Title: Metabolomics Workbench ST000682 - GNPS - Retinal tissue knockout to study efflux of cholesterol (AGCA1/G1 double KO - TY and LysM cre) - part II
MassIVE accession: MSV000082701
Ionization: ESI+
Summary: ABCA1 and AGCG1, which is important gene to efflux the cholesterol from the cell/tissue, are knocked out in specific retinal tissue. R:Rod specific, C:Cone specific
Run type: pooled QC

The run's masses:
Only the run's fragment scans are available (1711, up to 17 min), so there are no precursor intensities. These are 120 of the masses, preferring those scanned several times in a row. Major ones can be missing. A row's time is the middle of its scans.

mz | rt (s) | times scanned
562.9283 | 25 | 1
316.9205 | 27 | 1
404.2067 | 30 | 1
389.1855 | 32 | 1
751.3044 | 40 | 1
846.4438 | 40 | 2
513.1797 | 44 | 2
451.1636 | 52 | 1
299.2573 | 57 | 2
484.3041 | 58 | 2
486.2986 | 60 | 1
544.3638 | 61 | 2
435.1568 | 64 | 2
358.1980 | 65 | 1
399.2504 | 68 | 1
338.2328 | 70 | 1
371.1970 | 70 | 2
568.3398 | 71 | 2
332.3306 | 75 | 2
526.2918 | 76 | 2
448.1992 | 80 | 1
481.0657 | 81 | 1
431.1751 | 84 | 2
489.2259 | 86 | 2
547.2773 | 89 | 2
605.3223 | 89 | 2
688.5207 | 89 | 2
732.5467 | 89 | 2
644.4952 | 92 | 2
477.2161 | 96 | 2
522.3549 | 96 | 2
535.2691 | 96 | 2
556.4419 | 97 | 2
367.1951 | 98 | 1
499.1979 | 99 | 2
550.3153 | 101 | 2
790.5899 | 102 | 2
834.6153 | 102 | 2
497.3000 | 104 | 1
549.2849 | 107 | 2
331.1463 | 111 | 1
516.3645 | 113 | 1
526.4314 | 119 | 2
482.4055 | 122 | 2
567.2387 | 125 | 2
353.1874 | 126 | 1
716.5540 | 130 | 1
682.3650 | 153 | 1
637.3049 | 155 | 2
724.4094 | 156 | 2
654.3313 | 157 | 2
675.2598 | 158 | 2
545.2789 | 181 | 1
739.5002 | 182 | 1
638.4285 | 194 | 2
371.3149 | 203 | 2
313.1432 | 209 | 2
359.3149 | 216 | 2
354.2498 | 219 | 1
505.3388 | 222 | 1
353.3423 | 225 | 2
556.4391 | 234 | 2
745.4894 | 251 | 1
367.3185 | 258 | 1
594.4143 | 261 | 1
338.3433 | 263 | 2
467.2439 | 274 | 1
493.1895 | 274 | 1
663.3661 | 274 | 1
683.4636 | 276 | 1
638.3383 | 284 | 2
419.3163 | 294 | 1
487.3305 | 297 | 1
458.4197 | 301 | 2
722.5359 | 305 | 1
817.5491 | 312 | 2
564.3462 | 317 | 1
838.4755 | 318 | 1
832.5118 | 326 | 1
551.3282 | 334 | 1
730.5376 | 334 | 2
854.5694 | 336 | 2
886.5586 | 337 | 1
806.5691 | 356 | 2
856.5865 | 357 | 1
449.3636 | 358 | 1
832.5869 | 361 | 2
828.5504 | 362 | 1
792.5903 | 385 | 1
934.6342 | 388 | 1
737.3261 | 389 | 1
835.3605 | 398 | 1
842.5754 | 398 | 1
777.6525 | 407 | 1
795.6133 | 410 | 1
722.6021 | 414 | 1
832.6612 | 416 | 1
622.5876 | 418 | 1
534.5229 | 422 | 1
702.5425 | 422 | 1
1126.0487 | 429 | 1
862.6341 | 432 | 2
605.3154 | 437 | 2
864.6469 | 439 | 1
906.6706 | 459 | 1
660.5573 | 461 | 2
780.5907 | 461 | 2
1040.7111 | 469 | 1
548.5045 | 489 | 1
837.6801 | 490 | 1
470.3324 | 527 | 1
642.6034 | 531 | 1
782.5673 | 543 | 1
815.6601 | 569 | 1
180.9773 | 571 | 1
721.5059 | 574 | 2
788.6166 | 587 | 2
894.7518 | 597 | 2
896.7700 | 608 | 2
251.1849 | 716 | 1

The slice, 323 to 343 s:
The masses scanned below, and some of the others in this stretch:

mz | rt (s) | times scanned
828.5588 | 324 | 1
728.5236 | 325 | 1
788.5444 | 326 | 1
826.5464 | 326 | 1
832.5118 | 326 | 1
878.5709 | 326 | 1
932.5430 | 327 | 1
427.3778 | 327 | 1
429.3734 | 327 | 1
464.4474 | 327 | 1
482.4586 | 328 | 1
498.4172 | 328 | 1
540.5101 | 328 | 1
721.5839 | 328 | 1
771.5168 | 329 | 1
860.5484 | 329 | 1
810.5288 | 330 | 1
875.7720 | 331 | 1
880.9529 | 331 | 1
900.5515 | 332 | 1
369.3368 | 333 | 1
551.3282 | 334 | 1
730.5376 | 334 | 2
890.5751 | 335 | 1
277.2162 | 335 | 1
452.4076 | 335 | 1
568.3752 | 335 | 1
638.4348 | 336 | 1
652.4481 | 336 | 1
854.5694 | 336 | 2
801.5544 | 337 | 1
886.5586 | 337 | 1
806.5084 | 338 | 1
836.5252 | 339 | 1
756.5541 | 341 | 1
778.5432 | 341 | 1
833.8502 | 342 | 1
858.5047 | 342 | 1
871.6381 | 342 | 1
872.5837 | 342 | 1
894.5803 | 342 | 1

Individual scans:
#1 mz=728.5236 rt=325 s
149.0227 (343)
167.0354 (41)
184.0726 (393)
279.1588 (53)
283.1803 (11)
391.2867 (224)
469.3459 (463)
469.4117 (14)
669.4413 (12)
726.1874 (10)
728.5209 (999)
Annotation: PC 32:3, C40H74NO8P, [M+H]+; phosphatidylcholine by its class-specific fragments.
Peaks: 728.5209 = C40H75NO8P+ (precursor); 469.3459 = C27H50O4P+; 391.2867 = C24H39O4+; 279.1588 = C16H23O4+; 184.0726 = C5H15NO4P+; 149.0227 = C8H5O3+

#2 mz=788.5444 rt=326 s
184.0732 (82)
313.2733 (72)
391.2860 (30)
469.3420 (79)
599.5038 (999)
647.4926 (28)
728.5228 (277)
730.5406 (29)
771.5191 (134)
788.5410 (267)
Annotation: The ion is C42H79NO10P+. Class: Glycerophospholipids.
Peaks: 788.5410 = C42H79NO10P+ (precursor); 771.5191 = C42H76O10P+ (loss of NH3); 728.5228 = C40H75NO8P+ (loss of C2H4O2); 599.5038 = C39H67O4+; 469.3420 = C27H50O4P+; 313.2733 = C19H37O3+; 184.0732 = C5H15NO4P+

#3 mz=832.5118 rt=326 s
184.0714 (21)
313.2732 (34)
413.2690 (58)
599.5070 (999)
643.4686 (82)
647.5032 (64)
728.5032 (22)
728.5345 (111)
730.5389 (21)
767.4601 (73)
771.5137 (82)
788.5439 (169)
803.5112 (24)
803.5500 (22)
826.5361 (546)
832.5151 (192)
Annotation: Likely the lipid PS 38:5 (C44H76NO10P, [M+Na]+). This ion alone may not settle the call.

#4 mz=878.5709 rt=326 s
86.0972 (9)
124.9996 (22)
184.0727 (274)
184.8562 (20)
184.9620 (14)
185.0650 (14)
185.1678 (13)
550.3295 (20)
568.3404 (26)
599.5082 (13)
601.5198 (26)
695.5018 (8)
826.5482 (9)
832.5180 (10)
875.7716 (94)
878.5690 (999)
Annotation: Lipid: PC 44:12 (C52H80NO8P, [M+H]+).
Peaks: 878.5690 = C52H81NO8P+ (precursor); 601.5198 = C39H69O4+; 550.3295 = C30H49NO6P+; 184.0727 = C5H15NO4P+; 124.9996 = C2H6O4P+

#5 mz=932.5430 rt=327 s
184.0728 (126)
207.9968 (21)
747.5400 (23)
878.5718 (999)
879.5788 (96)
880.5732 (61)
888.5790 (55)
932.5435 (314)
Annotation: The ion is C52H80NNaO10P+. This ion alone may not settle the call.

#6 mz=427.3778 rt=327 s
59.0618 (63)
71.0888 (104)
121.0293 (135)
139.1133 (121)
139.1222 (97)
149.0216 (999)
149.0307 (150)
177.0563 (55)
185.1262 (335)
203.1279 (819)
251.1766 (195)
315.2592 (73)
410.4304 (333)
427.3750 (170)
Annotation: The ion is C26H51O4+. This scan alone may not settle the call. Much of the strong signal is not assigned to this ion.

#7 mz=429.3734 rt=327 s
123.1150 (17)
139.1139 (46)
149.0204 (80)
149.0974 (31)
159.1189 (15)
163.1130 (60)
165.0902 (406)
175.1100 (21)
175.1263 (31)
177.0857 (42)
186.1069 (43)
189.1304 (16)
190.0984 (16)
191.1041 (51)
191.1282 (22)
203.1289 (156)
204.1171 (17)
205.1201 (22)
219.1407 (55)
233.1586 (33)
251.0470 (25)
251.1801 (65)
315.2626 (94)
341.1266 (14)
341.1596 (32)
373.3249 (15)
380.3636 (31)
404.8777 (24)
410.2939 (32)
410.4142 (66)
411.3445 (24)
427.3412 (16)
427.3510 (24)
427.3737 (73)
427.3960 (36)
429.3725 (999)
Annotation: Ion formula probably C29H49O2+.

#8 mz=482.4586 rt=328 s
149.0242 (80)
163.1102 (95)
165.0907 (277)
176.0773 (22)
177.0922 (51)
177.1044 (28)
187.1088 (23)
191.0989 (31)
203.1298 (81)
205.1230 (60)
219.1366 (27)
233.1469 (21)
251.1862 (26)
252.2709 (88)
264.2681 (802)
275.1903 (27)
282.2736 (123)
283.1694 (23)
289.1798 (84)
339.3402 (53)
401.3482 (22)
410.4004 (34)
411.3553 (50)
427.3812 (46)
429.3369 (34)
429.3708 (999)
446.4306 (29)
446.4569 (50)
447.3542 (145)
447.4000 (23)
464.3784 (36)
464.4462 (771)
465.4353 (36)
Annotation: The ion is C30H60NO3+.
Peaks: 464.4462 = C30H58NO2+ (loss of H2O); 264.2681 = C18H34N+; 165.0907 = C10H13O2+

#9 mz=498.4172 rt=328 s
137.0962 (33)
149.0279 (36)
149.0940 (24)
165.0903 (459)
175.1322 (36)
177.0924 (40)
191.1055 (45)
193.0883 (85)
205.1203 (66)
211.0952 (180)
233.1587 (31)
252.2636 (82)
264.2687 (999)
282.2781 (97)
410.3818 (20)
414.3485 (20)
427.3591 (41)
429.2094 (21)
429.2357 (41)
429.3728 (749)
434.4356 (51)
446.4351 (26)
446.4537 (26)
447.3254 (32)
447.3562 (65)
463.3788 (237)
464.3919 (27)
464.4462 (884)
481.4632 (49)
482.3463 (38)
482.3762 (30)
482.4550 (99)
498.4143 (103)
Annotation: The ion is C29H56NO5+. This scan alone may not settle the call.
Peaks: 498.4143 = C29H56NO5+ (precursor); 463.3788 = C29H51O4+ (loss of H2O + NH3); 427.3591 = C29H47O2+; 282.2781 = C18H36NO+; 264.2687 = C18H34N+; 211.0952 = C11H15O4+; 177.0924 = C11H13O2+; 165.0903 = C10H13O2+

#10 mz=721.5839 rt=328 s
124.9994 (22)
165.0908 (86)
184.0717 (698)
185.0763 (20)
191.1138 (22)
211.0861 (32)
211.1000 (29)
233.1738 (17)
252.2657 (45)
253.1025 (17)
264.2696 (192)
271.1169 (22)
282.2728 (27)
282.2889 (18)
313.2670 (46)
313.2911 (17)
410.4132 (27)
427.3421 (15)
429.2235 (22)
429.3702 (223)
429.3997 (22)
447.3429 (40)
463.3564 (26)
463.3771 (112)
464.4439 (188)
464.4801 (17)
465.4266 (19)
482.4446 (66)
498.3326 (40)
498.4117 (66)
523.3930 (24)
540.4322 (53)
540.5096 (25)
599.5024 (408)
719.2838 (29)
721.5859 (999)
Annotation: Ion formula probably C39H82N2O7P+.

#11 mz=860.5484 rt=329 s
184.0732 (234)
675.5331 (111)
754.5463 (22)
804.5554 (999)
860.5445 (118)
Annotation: Likely the lipid PS 42:8 (C48H78NO10P, [M+H]+).
Peaks: 860.5445 = C48H79NO10P+ (precursor); 804.5554 = C46H79NO8P+ (loss of C2O2); 184.0732 = C5H15NO4P+

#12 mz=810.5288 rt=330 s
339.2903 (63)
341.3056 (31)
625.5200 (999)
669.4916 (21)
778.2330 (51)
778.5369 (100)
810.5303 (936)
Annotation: Comes out with scan 3, and together they fit one molecule, C44H76NO10P, as [M+Na]+ there and [M+H]+ here. [M+H]+ of PS 38:5, C44H76NO10P (rule-based lipid annotation).
Peaks: 810.5303 = C44H77NO10P+ (precursor); 339.2903 = C21H39O3+

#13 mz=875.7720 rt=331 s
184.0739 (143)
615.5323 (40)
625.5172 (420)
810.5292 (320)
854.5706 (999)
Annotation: Ion formula probably C50H103N2O9+. This scan alone may not settle the call. Much of the strong signal is not assigned to this ion.

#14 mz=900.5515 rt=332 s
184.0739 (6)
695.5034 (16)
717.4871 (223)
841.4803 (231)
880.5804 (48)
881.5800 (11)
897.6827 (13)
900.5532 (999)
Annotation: Likely the lipid PC 44:12 (C52H80NO8P, [M+Na]+). This scan alone may not settle the call.
Peaks: 900.5532 = C52H80NNaO8P+ (precursor); 841.4803 = C49H71NaO8P+ (loss of C3H9N)

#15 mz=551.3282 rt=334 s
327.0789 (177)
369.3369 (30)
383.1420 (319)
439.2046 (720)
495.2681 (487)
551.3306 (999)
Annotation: [M+H]+ of C34H47O4P; best candidate, uncertain: bis(2,4-ditert-butylphenyl) phenyl phosphate, CC(C)(C)c1ccc(OP(=O)(Oc2ccccc2)Oc2ccc(C(C)(C)C)cc2C(C)(C)C)c(C(C)(C)C)c1.
Ranked candidates for C34H47O4P [M+H]+: bis(2,4-ditert-butylphenyl) phenyl phosphate, CC(C)(C)c1ccc(OP(=O)(Oc2ccccc2)Oc2ccc(C(C)(C)C)cc2C(C)(C)C)c(C(C)(C)C)c1 (0.55); not listed (0.45)
Peaks: 551.3306 = C34H48O4P+ (precursor); 495.2681 = C30H40O4P+ (loss of C4H8); 439.2046 = C26H32O4P+; 383.1420 = C22H24O4P+; 327.0789 = C18H16O4P+

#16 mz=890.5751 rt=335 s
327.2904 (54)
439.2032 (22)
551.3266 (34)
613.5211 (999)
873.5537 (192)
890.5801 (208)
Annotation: Fragments are those of a phosphatidylinositol. Mass fits PI 37:4, C46H81O13P, as [M+NH4]+.
Peaks: 890.5801 = C46H85NO13P+ (precursor); 873.5537 = C46H82O13P+ (loss of NH3); 613.5211 = C40H69O4+; 327.2904 = C20H39O3+

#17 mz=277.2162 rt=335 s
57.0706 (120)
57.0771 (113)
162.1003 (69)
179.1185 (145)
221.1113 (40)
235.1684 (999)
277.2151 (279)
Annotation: Likely formula C18H28O2 ([M+H]+, ion C18H29O2+).
Peaks: 277.2151 = C18H29O2+ (precursor); 235.1684 = C15H23O2+ (loss of C3H6); 57.0706 = C4H9+

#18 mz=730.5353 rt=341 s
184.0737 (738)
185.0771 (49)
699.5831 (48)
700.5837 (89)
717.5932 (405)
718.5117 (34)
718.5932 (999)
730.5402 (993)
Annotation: phosphatidylcholine; PC 32:2; C40H76NO8P; [M+H]+.
Peaks: 730.5402 = C40H77NO8P+ (precursor); 184.0737 = C5H15NO4P+

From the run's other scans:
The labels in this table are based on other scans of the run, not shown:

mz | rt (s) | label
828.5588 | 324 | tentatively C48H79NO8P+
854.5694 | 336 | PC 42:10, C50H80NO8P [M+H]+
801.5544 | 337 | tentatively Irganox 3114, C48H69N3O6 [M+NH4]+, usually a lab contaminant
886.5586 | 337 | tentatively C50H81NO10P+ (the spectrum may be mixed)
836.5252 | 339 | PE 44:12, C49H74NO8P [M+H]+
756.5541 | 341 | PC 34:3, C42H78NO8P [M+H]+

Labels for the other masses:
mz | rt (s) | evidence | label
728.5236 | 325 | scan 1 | PC 32:3, C40H74NO8P [M+H]+
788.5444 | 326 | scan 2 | C42H79NO10P+
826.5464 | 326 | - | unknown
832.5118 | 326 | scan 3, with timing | probably [M+Na]+ of the molecule that gives 810.5288 (PS 38:5)
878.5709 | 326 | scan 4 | PC 44:12, C52H80NO8P [M+H]+
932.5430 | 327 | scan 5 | probably C52H80NNaO10P+
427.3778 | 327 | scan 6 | probably C26H51O4+ (the spectrum may be mixed)
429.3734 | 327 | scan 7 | tentatively C29H49O2+
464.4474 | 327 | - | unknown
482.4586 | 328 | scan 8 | C30H60NO3+
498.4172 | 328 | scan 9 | probably C29H56NO5+
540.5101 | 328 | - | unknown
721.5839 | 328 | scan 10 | tentatively C39H82N2O7P+
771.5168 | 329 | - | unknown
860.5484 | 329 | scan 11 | likely PS 42:8, C48H78NO10P [M+H]+
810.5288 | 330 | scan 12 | PS 38:5, C44H76NO10P [M+H]+
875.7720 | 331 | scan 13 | tentatively C50H103N2O9+ (the spectrum may be mixed)
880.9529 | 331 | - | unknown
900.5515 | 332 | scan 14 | likely PC 44:12, C52H80NO8P [M+Na]+
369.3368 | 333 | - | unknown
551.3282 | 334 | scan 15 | tentatively bis(2,4-ditert-butylphenyl) phenyl phosphate, C34H47O4P [M+H]+, usually a lab contaminant
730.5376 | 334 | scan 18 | PC 32:2, C40H76NO8P [M+H]+
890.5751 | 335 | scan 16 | PI 37:4, C46H81O13P [M+NH4]+
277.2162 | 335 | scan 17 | probably C18H28O2 [M+H]+
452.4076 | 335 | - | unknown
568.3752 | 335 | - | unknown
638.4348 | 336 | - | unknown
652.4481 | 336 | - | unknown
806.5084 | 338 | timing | probably [M+Na]+ of the molecule that gives 801.5544 (tentatively Irganox 3114), usually a lab contaminant
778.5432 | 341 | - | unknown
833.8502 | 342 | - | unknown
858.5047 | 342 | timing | probably [M+Na]+ of the molecule that gives 836.5252 (PE 44:12)
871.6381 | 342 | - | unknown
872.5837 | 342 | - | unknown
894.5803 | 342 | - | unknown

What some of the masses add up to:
- At 330 s, 2 masses probably come from one molecule, PS 38:5 (C44H76NO10P): 810.5288 [M+H]+ and 832.5118 [M+Na]+.
- At 337 s, 2 masses probably come from one molecule, tentatively Irganox 3114 (C48H69N3O6), usually a lab contaminant: 801.5544 [M+NH4]+ and 806.5084 [M+Na]+.
- At 339 s, 2 masses probably come from one molecule, PE 44:12 (C49H74NO8P): 836.5252 [M+H]+ and 858.5047 [M+Na]+.